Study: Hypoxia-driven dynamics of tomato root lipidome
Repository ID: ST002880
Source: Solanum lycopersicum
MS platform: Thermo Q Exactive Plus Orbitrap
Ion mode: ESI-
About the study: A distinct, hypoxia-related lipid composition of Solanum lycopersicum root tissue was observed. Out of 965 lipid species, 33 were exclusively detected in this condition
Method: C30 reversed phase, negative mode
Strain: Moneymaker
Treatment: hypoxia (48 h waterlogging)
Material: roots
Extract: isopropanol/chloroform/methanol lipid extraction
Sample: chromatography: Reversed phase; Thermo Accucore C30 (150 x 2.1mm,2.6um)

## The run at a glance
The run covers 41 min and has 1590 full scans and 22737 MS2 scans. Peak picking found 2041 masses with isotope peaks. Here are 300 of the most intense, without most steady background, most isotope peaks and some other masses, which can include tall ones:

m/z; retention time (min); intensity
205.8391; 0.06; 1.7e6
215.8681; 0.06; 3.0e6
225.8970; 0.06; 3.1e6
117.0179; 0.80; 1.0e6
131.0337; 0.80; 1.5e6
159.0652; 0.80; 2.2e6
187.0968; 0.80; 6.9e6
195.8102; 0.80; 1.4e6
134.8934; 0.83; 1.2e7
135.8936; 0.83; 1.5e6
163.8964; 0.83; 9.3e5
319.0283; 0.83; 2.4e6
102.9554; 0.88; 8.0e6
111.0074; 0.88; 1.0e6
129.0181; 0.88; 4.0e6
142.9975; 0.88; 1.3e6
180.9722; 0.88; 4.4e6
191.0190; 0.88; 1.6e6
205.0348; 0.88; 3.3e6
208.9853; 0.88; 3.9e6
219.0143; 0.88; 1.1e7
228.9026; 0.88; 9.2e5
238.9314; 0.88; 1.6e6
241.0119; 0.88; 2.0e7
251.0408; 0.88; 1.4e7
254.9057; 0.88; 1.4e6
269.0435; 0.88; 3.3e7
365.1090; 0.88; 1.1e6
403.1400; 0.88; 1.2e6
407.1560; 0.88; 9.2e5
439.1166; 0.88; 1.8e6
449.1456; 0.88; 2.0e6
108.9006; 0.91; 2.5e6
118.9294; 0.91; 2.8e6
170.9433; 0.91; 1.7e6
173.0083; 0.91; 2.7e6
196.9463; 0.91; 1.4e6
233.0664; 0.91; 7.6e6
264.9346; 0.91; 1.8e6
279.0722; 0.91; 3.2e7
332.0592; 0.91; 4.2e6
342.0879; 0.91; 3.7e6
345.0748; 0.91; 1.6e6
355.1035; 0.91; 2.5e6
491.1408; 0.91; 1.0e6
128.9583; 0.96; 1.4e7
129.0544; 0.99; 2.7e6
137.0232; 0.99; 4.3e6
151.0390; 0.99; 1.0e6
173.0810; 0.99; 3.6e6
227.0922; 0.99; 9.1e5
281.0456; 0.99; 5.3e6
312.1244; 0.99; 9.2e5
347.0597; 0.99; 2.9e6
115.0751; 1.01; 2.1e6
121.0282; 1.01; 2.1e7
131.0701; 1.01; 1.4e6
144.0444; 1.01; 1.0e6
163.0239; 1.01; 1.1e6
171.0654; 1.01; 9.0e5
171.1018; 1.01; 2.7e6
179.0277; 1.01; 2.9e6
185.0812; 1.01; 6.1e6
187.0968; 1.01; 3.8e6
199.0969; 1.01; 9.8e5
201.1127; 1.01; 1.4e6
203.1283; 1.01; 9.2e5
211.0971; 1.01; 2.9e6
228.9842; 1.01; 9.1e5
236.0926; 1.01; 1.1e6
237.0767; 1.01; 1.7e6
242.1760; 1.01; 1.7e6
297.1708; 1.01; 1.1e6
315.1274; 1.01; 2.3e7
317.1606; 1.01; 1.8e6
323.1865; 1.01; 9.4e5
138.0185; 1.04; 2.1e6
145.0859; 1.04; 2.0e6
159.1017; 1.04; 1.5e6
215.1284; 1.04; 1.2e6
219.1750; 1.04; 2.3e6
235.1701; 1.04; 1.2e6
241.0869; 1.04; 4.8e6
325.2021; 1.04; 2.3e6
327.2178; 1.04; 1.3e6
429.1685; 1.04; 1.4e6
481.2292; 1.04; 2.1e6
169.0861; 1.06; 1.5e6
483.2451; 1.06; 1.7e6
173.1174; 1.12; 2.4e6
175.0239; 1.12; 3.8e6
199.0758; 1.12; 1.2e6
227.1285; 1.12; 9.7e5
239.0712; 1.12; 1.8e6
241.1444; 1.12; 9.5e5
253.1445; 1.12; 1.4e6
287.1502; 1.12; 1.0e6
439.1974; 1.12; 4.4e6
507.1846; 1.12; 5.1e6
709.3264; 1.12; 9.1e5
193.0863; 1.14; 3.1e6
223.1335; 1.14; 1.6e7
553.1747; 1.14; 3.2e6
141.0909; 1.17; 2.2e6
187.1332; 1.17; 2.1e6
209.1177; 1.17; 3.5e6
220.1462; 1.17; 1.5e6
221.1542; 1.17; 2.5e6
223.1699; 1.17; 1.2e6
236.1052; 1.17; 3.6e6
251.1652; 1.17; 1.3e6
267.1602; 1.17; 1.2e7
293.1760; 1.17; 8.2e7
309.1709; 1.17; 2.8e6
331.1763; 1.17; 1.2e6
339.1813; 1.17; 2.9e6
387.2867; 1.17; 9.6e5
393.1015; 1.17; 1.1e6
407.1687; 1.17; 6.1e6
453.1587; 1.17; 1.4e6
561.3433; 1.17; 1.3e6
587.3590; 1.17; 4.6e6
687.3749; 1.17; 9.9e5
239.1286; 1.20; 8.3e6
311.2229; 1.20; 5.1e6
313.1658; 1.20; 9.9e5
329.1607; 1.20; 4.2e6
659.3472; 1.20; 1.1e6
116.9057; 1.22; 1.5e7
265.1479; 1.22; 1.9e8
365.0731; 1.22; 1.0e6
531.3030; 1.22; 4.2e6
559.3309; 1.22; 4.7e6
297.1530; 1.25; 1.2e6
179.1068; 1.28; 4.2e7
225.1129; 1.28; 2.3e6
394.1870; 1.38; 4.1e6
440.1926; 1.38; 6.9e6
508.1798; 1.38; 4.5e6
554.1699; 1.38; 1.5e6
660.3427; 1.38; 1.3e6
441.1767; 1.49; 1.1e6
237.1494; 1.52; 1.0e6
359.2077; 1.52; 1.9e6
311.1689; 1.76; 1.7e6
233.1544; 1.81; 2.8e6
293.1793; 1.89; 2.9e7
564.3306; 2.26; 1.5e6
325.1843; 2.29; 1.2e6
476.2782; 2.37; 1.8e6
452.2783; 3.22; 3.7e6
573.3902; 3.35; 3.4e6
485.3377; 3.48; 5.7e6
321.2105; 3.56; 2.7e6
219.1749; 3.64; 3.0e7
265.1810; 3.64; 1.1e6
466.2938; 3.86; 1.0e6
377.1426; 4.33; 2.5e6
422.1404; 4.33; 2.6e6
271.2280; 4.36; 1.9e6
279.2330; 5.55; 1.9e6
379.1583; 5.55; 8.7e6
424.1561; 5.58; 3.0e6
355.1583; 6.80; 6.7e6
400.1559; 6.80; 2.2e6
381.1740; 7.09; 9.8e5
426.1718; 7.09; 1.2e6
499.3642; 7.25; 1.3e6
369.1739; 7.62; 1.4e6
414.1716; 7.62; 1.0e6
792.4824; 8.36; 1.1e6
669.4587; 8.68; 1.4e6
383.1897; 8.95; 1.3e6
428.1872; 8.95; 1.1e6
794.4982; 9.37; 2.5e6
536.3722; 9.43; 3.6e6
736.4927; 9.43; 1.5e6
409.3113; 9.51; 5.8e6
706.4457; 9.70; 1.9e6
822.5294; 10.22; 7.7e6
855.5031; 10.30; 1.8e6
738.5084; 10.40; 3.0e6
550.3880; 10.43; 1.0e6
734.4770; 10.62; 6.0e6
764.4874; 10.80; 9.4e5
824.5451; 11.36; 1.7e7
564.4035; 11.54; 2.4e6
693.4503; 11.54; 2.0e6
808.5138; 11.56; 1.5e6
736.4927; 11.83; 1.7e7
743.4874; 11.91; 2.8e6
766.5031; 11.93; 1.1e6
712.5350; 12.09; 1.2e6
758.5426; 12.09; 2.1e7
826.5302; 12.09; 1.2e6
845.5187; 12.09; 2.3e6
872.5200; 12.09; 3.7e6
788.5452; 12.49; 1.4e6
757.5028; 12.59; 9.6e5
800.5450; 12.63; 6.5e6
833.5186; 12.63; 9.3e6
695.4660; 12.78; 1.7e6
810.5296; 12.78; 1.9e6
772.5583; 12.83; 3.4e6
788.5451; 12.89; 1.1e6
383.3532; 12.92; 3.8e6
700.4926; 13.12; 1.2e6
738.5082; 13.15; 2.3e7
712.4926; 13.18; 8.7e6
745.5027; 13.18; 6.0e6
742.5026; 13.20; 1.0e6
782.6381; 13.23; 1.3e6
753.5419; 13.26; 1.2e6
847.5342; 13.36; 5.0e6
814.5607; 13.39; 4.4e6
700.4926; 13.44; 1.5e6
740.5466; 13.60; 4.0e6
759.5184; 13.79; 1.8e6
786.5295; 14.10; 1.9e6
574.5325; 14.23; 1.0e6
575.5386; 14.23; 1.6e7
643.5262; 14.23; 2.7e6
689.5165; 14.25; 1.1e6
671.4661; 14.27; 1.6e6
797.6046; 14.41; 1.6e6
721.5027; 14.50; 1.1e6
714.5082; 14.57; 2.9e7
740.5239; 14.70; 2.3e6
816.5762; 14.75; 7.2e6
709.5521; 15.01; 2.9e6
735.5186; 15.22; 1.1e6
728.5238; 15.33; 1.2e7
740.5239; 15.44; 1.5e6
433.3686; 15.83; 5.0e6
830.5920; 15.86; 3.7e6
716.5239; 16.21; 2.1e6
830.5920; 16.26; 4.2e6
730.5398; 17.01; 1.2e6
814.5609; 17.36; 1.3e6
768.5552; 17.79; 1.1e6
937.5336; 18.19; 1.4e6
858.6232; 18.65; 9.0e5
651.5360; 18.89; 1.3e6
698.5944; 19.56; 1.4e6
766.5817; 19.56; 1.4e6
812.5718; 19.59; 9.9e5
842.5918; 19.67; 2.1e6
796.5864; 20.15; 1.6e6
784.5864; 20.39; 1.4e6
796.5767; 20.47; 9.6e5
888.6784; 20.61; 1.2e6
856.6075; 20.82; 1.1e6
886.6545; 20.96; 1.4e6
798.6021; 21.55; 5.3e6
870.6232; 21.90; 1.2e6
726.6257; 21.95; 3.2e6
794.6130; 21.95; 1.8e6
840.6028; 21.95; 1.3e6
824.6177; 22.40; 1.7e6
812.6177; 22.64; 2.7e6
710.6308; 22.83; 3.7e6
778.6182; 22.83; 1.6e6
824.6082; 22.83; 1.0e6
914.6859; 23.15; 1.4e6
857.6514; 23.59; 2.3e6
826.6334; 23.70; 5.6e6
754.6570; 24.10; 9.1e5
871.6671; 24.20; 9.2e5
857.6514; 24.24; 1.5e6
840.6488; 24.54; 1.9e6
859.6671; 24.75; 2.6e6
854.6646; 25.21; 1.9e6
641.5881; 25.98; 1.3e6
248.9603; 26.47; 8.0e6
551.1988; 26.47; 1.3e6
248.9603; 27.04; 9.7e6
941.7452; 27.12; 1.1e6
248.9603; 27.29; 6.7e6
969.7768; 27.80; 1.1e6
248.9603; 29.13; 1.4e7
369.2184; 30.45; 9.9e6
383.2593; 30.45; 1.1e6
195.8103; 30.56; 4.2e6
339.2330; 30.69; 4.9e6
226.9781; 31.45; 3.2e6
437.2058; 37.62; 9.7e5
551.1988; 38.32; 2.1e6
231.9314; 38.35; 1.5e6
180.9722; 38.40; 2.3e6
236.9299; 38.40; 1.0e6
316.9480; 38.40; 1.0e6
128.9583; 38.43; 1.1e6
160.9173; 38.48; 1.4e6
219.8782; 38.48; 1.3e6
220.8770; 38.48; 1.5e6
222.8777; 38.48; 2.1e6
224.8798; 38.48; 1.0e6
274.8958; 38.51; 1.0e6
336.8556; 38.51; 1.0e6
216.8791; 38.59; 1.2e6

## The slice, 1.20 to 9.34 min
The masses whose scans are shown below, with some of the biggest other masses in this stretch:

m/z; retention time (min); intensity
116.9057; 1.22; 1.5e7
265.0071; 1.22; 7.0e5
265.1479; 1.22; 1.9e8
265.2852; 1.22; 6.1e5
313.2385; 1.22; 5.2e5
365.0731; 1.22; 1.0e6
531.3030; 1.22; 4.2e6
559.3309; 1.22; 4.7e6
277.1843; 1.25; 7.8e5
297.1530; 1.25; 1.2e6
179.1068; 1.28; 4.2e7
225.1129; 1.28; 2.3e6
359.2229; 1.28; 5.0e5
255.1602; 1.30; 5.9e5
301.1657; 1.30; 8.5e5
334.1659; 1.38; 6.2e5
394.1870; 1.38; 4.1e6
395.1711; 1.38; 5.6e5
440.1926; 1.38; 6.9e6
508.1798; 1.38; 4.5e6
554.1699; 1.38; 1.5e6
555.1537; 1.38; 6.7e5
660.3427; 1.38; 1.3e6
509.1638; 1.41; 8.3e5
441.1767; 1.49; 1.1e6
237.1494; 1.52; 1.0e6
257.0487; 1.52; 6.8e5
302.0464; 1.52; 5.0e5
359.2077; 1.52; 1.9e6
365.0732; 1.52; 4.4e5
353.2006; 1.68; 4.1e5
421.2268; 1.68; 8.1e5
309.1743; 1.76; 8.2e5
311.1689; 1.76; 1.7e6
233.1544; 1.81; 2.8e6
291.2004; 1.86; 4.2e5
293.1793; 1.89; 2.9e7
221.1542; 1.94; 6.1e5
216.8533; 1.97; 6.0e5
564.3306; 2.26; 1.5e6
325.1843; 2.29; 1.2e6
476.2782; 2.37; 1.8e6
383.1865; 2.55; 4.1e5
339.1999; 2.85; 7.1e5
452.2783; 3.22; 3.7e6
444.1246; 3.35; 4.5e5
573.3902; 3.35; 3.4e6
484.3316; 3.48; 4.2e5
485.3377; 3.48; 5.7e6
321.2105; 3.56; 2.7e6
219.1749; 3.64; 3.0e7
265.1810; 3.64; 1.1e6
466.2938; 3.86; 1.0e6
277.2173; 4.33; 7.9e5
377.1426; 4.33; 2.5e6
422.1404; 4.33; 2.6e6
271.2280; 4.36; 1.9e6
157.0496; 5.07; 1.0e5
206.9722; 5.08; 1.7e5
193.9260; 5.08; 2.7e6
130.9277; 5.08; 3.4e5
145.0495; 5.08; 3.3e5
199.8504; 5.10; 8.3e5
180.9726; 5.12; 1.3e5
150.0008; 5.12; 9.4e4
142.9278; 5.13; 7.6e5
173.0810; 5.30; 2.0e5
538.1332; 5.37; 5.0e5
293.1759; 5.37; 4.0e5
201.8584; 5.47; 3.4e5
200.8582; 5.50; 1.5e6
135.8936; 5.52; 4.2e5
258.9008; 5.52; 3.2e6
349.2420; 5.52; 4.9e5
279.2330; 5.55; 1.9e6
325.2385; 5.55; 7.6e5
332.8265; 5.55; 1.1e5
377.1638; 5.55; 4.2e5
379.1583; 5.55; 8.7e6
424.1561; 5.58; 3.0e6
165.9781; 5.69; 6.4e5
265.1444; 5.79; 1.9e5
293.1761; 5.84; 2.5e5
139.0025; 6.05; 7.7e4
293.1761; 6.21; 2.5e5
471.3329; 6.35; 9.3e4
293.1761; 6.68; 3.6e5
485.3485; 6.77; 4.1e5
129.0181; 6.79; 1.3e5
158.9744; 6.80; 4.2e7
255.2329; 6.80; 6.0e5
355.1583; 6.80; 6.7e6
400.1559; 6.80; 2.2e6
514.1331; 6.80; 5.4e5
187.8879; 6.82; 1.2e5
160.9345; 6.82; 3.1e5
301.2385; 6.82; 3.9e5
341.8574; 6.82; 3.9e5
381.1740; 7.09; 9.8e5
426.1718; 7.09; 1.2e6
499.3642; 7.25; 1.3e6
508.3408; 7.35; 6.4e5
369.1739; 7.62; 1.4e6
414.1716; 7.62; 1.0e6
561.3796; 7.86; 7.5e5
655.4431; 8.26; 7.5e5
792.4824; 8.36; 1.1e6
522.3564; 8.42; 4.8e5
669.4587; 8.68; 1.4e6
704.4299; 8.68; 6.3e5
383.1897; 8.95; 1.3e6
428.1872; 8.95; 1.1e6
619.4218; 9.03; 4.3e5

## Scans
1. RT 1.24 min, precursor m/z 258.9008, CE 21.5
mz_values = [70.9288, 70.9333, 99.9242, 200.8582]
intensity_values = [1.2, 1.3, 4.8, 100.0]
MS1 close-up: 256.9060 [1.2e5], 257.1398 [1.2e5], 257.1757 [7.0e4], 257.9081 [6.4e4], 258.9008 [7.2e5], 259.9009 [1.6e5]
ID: Reads as inorganic or metal-containing ion. This scan alone may not settle the call. (p = 0.78)

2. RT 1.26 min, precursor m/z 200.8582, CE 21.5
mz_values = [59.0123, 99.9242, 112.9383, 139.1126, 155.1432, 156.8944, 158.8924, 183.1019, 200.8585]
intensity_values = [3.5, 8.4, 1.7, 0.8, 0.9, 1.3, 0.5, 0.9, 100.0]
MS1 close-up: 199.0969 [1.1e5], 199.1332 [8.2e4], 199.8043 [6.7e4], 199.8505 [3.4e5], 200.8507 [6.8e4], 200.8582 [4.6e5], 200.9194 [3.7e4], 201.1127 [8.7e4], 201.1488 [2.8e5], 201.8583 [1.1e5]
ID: Reads as inorganic or metal-containing ion. This scan alone may not settle the call. (p = 0.78) The spectrum may be mixed.

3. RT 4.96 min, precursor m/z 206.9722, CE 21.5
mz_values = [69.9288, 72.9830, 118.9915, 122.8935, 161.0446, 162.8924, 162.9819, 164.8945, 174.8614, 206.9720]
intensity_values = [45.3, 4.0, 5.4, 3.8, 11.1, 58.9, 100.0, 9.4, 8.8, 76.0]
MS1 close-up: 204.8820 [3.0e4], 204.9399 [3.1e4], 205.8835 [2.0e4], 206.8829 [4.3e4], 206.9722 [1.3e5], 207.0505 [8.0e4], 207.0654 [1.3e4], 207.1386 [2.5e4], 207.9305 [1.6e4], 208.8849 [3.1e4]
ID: Reads as inorganic or metal-containing ion. (p = 0.80) The spectrum may be mixed.

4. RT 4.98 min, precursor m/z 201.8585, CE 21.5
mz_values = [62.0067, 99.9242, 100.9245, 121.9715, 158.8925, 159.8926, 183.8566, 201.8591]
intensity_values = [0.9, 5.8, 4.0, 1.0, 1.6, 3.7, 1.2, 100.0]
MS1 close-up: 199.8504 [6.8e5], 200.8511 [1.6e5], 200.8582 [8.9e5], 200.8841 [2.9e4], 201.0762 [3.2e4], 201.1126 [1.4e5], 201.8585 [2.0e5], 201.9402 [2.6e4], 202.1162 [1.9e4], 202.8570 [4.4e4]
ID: Reads as inorganic or metal-containing ion. (p = 0.80) The spectrum may be mixed.

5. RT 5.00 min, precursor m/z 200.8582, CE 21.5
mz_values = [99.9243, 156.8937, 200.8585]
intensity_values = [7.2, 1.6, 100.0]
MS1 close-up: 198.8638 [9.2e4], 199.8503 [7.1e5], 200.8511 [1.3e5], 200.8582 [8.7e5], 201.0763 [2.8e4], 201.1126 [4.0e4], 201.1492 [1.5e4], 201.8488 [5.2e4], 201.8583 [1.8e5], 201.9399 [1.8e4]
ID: Reads as inorganic or metal-containing ion. This scan alone may not settle the call. (p = 0.78)

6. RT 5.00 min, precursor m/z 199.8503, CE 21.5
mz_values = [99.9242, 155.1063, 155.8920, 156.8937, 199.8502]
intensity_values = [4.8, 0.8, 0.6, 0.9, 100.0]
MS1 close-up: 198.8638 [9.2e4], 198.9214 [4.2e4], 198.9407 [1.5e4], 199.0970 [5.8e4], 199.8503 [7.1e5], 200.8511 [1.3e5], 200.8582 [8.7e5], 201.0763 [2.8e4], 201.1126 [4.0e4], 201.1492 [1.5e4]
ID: Reads as inorganic or metal-containing ion. (p = 0.80)

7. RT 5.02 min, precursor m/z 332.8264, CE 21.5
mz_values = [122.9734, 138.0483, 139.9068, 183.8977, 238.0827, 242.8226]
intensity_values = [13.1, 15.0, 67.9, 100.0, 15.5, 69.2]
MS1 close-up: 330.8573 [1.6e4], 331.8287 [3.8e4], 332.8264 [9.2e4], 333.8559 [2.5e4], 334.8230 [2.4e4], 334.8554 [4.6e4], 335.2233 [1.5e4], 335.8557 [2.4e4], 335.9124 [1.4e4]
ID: Reads as inorganic or metal-containing ion. (p = 0.80)

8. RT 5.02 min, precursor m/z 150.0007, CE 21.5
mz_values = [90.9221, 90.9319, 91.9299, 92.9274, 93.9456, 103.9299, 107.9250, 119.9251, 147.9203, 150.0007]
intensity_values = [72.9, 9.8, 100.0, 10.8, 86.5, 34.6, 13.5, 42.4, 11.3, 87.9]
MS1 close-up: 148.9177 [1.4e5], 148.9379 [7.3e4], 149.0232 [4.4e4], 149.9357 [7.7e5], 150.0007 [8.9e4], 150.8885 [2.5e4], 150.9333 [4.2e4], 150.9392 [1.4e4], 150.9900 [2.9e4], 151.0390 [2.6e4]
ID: Reads as inorganic or metal-containing ion. (p = 0.80) The spectrum may be mixed.

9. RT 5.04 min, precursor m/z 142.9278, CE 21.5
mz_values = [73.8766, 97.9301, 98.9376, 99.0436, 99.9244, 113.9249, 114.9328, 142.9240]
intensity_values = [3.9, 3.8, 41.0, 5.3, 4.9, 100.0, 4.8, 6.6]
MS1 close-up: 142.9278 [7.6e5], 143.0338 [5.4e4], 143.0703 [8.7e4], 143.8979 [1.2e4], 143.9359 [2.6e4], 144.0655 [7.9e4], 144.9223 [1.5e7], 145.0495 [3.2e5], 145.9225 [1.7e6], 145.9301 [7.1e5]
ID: Reads as inorganic or metal-containing ion. (p = 0.80)

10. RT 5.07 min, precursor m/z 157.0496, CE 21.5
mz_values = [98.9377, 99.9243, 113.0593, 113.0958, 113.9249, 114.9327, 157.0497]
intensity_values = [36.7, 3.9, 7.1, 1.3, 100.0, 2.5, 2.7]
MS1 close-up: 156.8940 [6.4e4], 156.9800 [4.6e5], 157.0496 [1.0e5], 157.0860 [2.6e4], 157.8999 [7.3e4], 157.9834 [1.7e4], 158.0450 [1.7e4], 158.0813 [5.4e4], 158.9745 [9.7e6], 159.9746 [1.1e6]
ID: Reads as inorganic or metal-containing ion. (p = 0.80) The spectrum may be mixed.

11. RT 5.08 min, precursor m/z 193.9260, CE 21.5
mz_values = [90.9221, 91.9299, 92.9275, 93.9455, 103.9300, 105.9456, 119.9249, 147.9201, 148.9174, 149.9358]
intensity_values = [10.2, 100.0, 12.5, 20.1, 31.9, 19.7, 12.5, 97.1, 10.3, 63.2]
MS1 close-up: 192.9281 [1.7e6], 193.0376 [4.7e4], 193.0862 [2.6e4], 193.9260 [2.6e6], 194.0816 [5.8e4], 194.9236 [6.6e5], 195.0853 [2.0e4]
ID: Reads as inorganic or metal-containing ion. (p = 0.80)

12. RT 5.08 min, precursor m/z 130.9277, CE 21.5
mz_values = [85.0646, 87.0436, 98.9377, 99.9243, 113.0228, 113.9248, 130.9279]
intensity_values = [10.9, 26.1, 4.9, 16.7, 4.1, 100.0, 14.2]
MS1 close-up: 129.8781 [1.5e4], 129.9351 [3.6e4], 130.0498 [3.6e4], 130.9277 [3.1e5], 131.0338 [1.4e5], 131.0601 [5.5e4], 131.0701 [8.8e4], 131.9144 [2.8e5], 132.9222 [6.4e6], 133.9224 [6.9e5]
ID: Reads as inorganic or metal-containing ion. (p = 0.80)

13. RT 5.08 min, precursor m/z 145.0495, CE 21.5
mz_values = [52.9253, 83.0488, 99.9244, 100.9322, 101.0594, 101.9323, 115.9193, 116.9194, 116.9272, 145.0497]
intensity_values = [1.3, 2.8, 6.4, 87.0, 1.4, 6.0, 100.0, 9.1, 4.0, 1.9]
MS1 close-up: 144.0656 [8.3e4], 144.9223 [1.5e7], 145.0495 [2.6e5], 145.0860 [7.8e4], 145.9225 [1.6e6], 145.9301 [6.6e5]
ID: Reads as inorganic or metal-containing ion. (p = 0.80) The spectrum may be mixed.

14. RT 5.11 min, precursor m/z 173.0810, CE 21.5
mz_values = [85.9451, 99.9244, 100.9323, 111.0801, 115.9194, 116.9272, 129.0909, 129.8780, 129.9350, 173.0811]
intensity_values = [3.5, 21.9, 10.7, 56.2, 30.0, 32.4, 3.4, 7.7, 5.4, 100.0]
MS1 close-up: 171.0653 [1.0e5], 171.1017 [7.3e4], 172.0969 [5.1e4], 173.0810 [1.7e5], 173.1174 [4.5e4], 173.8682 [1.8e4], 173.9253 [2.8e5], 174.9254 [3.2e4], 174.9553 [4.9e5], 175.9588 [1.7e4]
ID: Reads as inorganic or metal-containing ion. (p = 0.80)

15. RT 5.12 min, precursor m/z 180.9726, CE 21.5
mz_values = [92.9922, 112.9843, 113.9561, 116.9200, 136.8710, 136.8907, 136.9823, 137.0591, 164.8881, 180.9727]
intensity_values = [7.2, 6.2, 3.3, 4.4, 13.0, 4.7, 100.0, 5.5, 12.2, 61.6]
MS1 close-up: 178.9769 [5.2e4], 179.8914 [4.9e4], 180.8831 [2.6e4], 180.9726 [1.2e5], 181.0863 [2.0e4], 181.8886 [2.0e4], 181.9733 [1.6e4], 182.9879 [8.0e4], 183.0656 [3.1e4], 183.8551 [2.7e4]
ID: Reads as inorganic or metal-containing ion. (p = 0.80)

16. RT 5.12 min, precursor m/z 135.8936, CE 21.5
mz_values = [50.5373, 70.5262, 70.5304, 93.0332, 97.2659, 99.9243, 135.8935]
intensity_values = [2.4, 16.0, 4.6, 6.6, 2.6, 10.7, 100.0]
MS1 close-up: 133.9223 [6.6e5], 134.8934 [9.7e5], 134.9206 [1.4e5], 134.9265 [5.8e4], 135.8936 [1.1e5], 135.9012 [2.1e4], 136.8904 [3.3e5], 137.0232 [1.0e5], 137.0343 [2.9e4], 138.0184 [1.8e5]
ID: Reads as inorganic or metal-containing ion. This scan alone may not settle the call. (p = 0.78)

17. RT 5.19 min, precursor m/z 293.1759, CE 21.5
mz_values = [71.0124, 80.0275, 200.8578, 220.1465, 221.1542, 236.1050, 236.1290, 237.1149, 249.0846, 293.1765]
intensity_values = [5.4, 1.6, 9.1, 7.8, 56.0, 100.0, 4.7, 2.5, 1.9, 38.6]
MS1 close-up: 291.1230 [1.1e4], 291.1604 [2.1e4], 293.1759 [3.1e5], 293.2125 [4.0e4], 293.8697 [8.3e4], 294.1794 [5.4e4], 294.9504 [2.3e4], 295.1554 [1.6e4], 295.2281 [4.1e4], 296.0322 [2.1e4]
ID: The ion is C17H25O4-. (p = 1.00).
Fragment ions: 221.1542 = C14H21O2- (C3H4O2 lost) | 236.1050 = C13H16O4-• | 293.1765 = C17H25O4- precursor

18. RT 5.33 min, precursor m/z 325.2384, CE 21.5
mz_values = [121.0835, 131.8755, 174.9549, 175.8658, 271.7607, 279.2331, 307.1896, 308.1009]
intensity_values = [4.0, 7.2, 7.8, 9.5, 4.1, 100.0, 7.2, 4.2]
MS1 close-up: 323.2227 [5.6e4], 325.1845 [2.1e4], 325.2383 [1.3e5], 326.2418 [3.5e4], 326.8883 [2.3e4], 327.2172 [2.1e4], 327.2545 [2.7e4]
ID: The ion is C19H33O4-. (p = 0.95).
Fragment ions: 279.2331 = C18H31O2- (CH2O2 lost)

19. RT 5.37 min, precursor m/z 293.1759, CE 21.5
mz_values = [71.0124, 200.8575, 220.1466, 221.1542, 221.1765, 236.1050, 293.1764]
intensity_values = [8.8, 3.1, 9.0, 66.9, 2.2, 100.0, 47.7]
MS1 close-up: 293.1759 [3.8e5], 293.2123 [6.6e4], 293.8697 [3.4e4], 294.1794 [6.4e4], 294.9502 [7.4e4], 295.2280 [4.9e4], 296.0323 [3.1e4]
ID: Ion C17H25O4-, likely [M-H]- of C17H26O4; structure open. (p = 0.99).
Possible structures for C17H26O4 [M-H]- (probability): CC(C)(C)C1=CC(O)(CCC(=O)O)C=C(C(C)(C)C)C1=O, p=0.37 | CCOC(=O)C1=CC(O)(C(C)(C)C)C(=O)C(C(C)(C)C)=C1, p=0.04 | (3,5-ditert-butyl-4-hydroxyphenyl) 3-hydroxypropanoate, CC(C)(C)c1cc(OC(=O)CCO)cc(C(C)(C)C)c1O, p=0.04 | not listed, p=0.55
Fragment ions: 221.1542 = C14H21O2- (C3H4O2 lost) | 236.1050 = C13H16O4-• | 293.1764 = C17H25O4- precursor

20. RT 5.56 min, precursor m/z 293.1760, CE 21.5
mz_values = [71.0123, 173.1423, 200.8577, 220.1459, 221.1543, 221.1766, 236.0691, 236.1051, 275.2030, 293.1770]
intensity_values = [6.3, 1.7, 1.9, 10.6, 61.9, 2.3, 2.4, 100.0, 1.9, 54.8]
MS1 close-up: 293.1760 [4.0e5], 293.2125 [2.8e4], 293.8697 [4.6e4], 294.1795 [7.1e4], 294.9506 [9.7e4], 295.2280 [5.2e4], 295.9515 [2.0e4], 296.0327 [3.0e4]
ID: Ion C17H25O4-, likely [M-H]- of C17H26O4; structure open. (p = 0.99).
Possible structures for C17H26O4 [M-H]- (probability): CC(C)(C)C1=CC(O)(CCC(=O)O)C=C(C(C)(C)C)C1=O, p=0.37 | CCOC(=O)C1=CC(O)(C(C)(C)C)C(=O)C(C(C)(C)C)=C1, p=0.04 | (3,5-ditert-butyl-4-hydroxyphenyl) 3-hydroxypropanoate, CC(C)(C)c1cc(OC(=O)CCO)cc(C(C)(C)C)c1O, p=0.04 | not listed, p=0.55
Fragment ions: 220.1459 = C14H20O2-• | 221.1543 = C14H21O2- (C3H4O2 lost) | 236.1051 = C13H16O4-• | 293.1770 = C17H25O4- precursor

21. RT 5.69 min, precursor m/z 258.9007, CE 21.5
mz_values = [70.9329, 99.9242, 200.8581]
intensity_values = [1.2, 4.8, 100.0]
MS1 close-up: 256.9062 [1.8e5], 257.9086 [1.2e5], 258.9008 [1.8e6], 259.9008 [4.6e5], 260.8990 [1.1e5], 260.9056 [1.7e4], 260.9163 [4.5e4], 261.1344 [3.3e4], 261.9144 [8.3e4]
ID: Reads as inorganic or metal-containing ion. This scan alone may not settle the call. (p = 0.78)

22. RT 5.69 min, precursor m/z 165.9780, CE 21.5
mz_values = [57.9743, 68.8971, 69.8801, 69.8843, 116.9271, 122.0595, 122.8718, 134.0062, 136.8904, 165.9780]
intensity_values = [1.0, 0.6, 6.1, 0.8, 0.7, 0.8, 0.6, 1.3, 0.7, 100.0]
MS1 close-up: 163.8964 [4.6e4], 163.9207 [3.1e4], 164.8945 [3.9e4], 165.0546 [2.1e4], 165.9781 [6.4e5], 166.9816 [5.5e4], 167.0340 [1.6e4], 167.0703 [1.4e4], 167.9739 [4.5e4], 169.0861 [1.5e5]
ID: Reads as inorganic or metal-containing ion. (p = 0.80)

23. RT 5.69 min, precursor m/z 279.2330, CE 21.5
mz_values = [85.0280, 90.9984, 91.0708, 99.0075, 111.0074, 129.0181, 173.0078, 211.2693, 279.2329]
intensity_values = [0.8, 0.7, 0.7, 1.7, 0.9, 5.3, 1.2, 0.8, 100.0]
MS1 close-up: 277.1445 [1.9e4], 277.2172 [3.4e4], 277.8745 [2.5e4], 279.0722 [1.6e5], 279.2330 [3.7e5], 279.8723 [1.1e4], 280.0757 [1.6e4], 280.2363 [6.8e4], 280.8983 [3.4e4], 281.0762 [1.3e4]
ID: Ion formula probably C18H31O2-.

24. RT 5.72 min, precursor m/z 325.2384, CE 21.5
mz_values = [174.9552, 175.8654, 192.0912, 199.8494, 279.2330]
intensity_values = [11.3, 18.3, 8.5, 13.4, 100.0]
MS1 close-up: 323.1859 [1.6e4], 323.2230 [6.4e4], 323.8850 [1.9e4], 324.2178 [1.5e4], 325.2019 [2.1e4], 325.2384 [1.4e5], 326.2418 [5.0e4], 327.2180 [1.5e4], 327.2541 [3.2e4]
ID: The ion is C19H33O4-. (p = 0.95).
Fragment ions: 279.2330 = C18H31O2- (CH2O2 lost)

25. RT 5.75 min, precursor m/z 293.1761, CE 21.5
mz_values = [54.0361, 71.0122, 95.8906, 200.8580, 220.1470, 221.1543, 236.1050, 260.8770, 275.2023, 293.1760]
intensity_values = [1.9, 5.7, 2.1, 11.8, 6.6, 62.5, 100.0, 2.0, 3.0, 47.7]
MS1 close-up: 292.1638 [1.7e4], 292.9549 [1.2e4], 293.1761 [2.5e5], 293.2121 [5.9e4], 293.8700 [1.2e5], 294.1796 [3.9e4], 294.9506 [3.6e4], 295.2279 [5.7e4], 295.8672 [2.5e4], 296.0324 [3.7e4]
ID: The ion is C17H25O4-. (p = 1.00).
Fragment ions: 221.1543 = C14H21O2- (C3H4O2 lost) | 236.1050 = C13H16O4-• | 293.1760 = C17H25O4- precursor

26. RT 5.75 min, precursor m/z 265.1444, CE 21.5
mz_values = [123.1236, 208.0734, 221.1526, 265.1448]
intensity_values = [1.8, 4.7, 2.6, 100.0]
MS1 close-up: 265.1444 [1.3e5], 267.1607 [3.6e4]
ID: The ion is C15H21O4-. (p = 0.92).
Fragment ions: 208.0734 = C11H12O4-• | 265.1448 = C15H21O4- precursor

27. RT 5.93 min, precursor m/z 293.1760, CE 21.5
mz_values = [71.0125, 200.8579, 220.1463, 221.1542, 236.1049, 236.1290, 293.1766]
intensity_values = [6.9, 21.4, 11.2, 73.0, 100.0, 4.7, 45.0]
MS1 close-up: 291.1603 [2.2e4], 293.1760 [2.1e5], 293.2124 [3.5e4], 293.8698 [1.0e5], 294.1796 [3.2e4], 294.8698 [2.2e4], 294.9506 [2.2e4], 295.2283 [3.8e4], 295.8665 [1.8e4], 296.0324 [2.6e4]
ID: Ion C17H25O4-, likely [M-H]- of C17H26O4; structure open. (p = 0.98).
Possible structures for C17H26O4 [M-H]- (probability): CC(C)(C)C1=CC(O)(CCC(=O)O)C=C(C(C)(C)C)C1=O, p=0.37 | CCOC(=O)C1=CC(O)(C(C)(C)C)C(=O)C(C(C)(C)C)=C1, p=0.04 | (3,5-ditert-butyl-4-hydroxyphenyl) 3-hydroxypropanoate, CC(C)(C)c1cc(OC(=O)CCO)cc(C(C)(C)C)c1O, p=0.04 | not listed, p=0.55
Fragment ions: 220.1463 = C14H20O2-• | 221.1542 = C14H21O2- (C3H4O2 lost) | 236.1049 = C13H16O4-• | 293.1766 = C17H25O4- precursor

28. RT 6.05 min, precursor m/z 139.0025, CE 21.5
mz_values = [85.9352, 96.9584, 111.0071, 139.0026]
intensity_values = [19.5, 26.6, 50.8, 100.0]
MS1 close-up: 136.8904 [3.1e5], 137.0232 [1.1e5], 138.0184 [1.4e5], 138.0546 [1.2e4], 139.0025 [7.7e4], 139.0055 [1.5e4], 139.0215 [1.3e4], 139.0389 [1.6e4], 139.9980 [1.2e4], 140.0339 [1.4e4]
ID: Reads as inorganic or metal-containing ion. This scan alone may not settle the call. (p = 0.78)

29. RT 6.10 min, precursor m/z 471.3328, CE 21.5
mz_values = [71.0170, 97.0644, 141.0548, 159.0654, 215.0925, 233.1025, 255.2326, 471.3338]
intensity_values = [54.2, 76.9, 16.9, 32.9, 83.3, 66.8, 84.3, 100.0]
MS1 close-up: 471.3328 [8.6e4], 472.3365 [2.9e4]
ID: The ion is C26H47O7-. (p = 0.99). Likely class: Glycerolipids.
Fragment ions: 141.0548 = C7H9O3- | 159.0654 = C7H11O4- | 215.0925 = C10H15O5- | 233.1025 = C10H17O6- | 255.2326 = C16H31O2- | 471.3338 = C26H47O7- precursor

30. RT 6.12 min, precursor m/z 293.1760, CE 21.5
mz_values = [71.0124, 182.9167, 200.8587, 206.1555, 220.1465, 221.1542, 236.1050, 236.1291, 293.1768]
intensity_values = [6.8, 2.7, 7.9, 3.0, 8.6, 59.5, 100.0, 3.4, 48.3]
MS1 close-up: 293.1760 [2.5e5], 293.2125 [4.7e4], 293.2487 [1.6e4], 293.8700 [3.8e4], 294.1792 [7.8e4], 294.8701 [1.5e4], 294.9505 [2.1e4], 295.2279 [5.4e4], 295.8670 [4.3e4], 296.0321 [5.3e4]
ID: Ion C17H25O4-, likely [M-H]- of C17H26O4; structure open. (p = 0.99).
Possible structures for C17H26O4 [M-H]- (probability): CC(C)(C)C1=CC(O)(CCC(=O)O)C=C(C(C)(C)C)C1=O, p=0.37 | CCOC(=O)C1=CC(O)(C(C)(C)C)C(=O)C(C(C)(C)C)=C1, p=0.04 | (3,5-ditert-butyl-4-hydroxyphenyl) 3-hydroxypropanoate, CC(C)(C)c1cc(OC(=O)CCO)cc(C(C)(C)C)c1O, p=0.04 | not listed, p=0.55
Fragment ions: 221.1542 = C14H21O2- (C3H4O2 lost) | 236.1050 = C13H16O4-• | 293.1768 = C17H25O4- precursor

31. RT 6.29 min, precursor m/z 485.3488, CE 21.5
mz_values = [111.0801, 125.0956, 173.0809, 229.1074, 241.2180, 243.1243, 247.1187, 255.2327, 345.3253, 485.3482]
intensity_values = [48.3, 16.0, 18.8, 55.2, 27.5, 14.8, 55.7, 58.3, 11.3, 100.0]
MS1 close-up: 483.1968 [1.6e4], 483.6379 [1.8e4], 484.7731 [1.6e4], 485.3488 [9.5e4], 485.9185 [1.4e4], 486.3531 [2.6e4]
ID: The ion is C27H49O7-. (p = 0.99).
Fragment ions: 173.0809 = C8H13O4- | 229.1074 = C11H17O5- | 241.2180 = C15H29O2- | 243.1243 = C12H19O5- | 247.1187 = C11H19O6- | 255.2327 = C16H31O2- | 485.3482 = C27H49O7- precursor

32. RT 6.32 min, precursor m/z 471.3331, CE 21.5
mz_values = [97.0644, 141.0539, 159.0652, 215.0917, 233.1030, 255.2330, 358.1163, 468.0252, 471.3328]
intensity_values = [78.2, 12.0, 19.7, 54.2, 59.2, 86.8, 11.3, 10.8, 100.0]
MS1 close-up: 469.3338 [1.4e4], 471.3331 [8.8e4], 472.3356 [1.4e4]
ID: The ion is C26H47O7-. (p = 0.99). Likely class: Glycerolipids.
Fragment ions: 159.0652 = C7H11O4- | 215.0917 = C10H15O5- | 233.1030 = C10H17O6- | 255.2330 = C16H31O2- | 471.3328 = C26H47O7- precursor

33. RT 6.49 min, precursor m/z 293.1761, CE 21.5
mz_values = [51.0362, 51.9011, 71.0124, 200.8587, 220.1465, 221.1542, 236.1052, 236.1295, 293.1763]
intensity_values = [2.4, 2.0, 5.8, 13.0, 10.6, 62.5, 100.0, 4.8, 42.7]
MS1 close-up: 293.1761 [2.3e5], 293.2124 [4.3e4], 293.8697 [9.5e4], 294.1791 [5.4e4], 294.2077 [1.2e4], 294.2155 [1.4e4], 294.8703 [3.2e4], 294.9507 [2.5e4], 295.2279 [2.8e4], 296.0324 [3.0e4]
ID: Ion C17H25O4-, likely [M-H]- of C17H26O4; structure open. (p = 0.98).
Possible structures for C17H26O4 [M-H]- (probability): CC(C)(C)C1=CC(O)(CCC(=O)O)C=C(C(C)(C)C)C1=O, p=0.37 | CCOC(=O)C1=CC(O)(C(C)(C)C)C(=O)C(C(C)(C)C)=C1, p=0.04 | (3,5-ditert-butyl-4-hydroxyphenyl) 3-hydroxypropanoate, CC(C)(C)c1cc(OC(=O)CCO)cc(C(C)(C)C)c1O, p=0.04 | not listed, p=0.55
Fragment ions: 220.1465 = C14H20O2-• | 221.1542 = C14H21O2- (C3H4O2 lost) | 236.1052 = C13H16O4-• | 293.1763 = C17H25O4- precursor

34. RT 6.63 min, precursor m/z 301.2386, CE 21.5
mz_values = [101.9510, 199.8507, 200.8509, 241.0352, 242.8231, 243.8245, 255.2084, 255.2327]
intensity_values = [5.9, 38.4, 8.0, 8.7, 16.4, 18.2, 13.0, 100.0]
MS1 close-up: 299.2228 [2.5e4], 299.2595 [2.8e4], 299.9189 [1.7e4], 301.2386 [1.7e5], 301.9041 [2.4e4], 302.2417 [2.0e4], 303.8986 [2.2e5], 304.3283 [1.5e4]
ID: The ion is C17H33O4-. (p = 0.99).
Fragment ions: 255.2327 = C16H31O2- (CH2O2 lost)

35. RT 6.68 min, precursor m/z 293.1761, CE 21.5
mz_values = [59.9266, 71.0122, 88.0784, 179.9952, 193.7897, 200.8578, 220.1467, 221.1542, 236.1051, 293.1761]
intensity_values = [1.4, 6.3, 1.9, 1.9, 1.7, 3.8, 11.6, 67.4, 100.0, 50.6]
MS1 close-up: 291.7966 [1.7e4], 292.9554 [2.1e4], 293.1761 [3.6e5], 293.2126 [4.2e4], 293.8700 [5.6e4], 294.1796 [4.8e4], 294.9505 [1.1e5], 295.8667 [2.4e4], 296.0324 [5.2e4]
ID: The ion is C17H25O4-. (p = 1.00).
Fragment ions: 220.1467 = C14H20O2-• | 221.1542 = C14H21O2- (C3H4O2 lost) | 236.1051 = C13H16O4-• | 293.1761 = C17H25O4- precursor

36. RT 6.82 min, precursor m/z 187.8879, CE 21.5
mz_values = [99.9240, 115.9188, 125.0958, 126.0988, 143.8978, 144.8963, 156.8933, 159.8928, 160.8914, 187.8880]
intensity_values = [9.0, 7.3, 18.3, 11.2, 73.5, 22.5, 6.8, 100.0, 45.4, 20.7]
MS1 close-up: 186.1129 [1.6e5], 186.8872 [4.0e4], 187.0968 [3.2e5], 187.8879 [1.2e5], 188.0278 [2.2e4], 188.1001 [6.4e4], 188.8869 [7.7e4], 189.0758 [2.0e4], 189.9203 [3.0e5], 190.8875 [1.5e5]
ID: Reads as inorganic or metal-containing ion. (p = 0.80)

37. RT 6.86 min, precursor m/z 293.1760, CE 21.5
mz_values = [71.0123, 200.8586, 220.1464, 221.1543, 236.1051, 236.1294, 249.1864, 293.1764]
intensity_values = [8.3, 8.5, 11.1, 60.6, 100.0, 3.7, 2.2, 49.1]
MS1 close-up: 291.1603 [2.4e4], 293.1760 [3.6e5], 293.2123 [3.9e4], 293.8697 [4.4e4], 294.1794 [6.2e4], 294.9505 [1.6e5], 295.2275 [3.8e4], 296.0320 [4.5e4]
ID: The ion is C17H25O4-. (p = 1.00).
Fragment ions: 220.1464 = C14H20O2-• | 221.1543 = C14H21O2- (C3H4O2 lost) | 236.1051 = C13H16O4-• | 293.1764 = C17H25O4- precursor

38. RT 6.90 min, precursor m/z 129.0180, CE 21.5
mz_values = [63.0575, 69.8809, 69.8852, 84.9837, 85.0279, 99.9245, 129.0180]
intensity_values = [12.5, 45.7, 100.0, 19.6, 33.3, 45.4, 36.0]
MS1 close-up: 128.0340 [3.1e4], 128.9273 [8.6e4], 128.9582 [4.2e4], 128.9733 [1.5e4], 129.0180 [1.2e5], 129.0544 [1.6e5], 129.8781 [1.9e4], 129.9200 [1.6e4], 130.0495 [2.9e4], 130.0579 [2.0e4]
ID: Reads as inorganic or metal-containing ion. (p = 0.80) The spectrum may be mixed.

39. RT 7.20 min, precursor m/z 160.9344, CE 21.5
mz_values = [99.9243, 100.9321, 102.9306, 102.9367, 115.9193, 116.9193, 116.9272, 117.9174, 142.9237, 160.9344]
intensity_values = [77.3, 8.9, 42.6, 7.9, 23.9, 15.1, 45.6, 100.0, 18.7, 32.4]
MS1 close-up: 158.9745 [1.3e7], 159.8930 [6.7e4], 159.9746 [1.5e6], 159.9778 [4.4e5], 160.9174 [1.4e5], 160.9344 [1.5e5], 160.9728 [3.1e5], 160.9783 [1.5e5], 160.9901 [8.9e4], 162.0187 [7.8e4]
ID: Reads as inorganic or metal-containing ion. (p = 0.80) The spectrum may be mixed.

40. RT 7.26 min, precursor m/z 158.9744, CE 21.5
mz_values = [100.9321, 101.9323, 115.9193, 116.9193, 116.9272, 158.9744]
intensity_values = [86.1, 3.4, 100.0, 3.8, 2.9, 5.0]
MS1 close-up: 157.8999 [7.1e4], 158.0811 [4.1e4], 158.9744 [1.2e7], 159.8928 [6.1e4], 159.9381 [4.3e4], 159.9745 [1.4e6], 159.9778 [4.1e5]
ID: Reads as inorganic or metal-containing ion. (p = 0.80)

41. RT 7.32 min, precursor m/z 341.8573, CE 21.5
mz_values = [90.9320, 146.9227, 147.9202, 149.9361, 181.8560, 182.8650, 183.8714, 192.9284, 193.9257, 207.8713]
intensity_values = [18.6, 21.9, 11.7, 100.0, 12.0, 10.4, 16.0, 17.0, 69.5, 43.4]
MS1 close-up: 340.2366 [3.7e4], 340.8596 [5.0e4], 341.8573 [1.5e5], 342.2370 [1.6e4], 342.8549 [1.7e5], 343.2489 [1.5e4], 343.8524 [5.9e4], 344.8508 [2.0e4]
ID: Reads as inorganic or metal-containing ion. (p = 0.80)

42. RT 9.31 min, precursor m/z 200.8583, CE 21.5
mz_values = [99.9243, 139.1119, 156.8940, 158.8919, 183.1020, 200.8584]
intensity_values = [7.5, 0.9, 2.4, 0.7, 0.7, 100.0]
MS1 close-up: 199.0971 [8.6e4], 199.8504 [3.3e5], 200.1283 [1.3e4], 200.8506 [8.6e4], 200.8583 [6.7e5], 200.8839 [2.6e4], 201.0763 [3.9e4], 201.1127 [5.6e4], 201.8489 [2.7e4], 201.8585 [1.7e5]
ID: Reads as inorganic or metal-containing ion. (p = 0.80)

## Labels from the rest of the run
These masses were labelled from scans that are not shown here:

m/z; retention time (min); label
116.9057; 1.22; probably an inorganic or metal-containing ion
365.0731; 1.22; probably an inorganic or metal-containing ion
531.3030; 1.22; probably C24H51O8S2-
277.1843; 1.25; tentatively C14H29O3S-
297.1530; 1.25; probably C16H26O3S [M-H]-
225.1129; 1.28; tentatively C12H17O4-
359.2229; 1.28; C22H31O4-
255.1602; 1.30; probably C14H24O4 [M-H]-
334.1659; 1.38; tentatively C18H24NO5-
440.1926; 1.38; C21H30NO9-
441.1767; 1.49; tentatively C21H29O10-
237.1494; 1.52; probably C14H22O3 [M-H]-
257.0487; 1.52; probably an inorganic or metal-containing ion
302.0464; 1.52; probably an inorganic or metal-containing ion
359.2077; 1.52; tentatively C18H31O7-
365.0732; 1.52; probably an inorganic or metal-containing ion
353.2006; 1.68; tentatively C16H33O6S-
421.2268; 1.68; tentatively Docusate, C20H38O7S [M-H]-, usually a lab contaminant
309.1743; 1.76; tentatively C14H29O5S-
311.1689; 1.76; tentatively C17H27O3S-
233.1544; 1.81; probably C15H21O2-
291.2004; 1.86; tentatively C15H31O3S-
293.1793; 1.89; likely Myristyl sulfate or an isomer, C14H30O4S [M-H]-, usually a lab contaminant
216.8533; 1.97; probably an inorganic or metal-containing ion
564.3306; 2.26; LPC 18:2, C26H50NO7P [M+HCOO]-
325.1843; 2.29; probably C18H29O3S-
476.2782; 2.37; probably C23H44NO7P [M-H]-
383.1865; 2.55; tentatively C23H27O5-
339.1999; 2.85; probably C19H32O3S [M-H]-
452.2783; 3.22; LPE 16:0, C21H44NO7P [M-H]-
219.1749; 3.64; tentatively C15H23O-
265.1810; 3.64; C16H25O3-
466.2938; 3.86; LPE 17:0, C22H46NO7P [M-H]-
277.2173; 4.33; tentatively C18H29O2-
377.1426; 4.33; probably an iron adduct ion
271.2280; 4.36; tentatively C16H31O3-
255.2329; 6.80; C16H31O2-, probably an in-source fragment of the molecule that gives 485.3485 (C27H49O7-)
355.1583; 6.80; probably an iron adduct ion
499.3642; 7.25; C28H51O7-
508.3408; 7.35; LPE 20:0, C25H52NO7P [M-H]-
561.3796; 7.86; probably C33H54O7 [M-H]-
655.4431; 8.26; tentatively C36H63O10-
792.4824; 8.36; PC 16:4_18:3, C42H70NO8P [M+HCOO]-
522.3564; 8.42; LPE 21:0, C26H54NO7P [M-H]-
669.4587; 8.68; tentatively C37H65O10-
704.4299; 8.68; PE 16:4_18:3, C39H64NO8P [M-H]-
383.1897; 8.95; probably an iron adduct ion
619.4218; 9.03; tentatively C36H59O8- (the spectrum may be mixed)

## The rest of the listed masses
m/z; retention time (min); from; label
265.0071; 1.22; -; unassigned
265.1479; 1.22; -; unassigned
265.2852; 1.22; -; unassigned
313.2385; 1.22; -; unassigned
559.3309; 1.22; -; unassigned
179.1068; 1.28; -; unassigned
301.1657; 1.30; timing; probably [M+HCOO]- of the molecule that gives 255.1602 (C14H24O4)
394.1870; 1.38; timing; probably [M-H]- of the molecule that gives 440.1926 (C20H29NO7)
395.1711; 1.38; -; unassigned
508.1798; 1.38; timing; probably [M+HCOO+HCOONa]- of the molecule that gives 440.1926 (C20H29NO7)
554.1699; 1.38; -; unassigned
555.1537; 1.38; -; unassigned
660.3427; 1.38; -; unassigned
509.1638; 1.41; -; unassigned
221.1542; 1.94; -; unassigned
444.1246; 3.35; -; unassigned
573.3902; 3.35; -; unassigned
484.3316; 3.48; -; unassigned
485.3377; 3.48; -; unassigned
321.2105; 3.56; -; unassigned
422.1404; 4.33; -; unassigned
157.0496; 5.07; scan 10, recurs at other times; probably an inorganic or metal-containing ion (perhaps background, or a peak's tail)
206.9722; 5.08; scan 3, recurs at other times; probably an inorganic or metal-containing ion (perhaps background, or a peak's tail)
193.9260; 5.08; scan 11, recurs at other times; probably an inorganic or metal-containing ion (perhaps background, or a peak's tail)
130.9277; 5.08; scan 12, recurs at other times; probably an inorganic or metal-containing ion (perhaps background, or a peak's tail)
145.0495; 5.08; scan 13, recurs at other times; probably an inorganic or metal-containing ion (perhaps background, or a peak's tail)
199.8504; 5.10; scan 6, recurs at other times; probably an inorganic or metal-containing ion (perhaps background, or a peak's tail)
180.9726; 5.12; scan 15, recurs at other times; probably an inorganic or metal-containing ion (perhaps background, or a peak's tail)
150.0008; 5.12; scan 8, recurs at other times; probably an inorganic or metal-containing ion (perhaps background, or a peak's tail)
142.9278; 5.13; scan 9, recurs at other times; probably an inorganic or metal-containing ion (perhaps background, or a peak's tail)
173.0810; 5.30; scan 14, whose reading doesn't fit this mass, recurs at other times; unassigned (perhaps background, or a peak's tail)
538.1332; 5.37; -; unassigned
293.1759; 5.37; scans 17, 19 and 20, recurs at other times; probably C17H26O4 [M-H]- (perhaps background, or a peak's tail)
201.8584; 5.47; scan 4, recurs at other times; probably an inorganic or metal-containing ion (perhaps background, or a peak's tail)
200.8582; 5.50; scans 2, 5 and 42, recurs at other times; probably an inorganic or metal-containing ion (perhaps background, or a peak's tail)
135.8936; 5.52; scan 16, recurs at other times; probably an inorganic or metal-containing ion (perhaps background, or a peak's tail)
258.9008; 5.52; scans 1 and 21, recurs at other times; probably an inorganic or metal-containing ion (perhaps background, or a peak's tail)
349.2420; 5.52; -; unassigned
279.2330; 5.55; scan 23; tentatively C18H31O2-
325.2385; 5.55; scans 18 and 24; C19H33O4-
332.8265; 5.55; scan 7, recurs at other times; probably an inorganic or metal-containing ion (perhaps background, or a peak's tail)
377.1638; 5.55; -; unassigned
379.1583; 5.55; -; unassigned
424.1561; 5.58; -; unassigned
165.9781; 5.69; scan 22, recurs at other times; probably an inorganic or metal-containing ion (perhaps background, or a peak's tail)
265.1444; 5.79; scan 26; C15H21O4-
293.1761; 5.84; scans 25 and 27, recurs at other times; probably C17H26O4 [M-H]- (perhaps background, or a peak's tail)
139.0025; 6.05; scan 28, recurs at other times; probably an inorganic or metal-containing ion (perhaps background, or a peak's tail)
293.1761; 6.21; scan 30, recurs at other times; probably C17H26O4 [M-H]- (perhaps background, or a peak's tail)
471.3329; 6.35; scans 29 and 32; C26H47O7-
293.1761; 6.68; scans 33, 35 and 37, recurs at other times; probably C17H26O4 [M-H]- (perhaps background, or a peak's tail)
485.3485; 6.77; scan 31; C27H49O7-
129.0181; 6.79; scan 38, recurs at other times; probably an inorganic or metal-containing ion (perhaps background, or a peak's tail)
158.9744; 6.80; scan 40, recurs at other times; probably an inorganic or metal-containing ion (perhaps background, or a peak's tail)
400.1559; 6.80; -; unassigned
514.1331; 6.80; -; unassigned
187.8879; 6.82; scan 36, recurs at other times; probably an inorganic or metal-containing ion (perhaps background, or a peak's tail)
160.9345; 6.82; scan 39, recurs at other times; probably an inorganic or metal-containing ion (perhaps background, or a peak's tail)
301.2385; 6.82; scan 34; C17H33O4-
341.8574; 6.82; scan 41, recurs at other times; probably an inorganic or metal-containing ion (perhaps background, or a peak's tail)
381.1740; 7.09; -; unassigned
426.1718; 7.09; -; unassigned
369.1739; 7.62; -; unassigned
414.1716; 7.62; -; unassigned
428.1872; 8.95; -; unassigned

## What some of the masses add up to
- At 1.30 min, 2 masses probably come from one molecule, C14H24O4: 255.1602 [M-H]- and 301.1657 [M+HCOO]-.
- At 1.38 min, 3 masses probably come from one molecule, C20H29NO7: 440.1926 [M+HCOO]-, 394.1870 [M-H]- and 508.1798 [M+HCOO+HCOONa]-.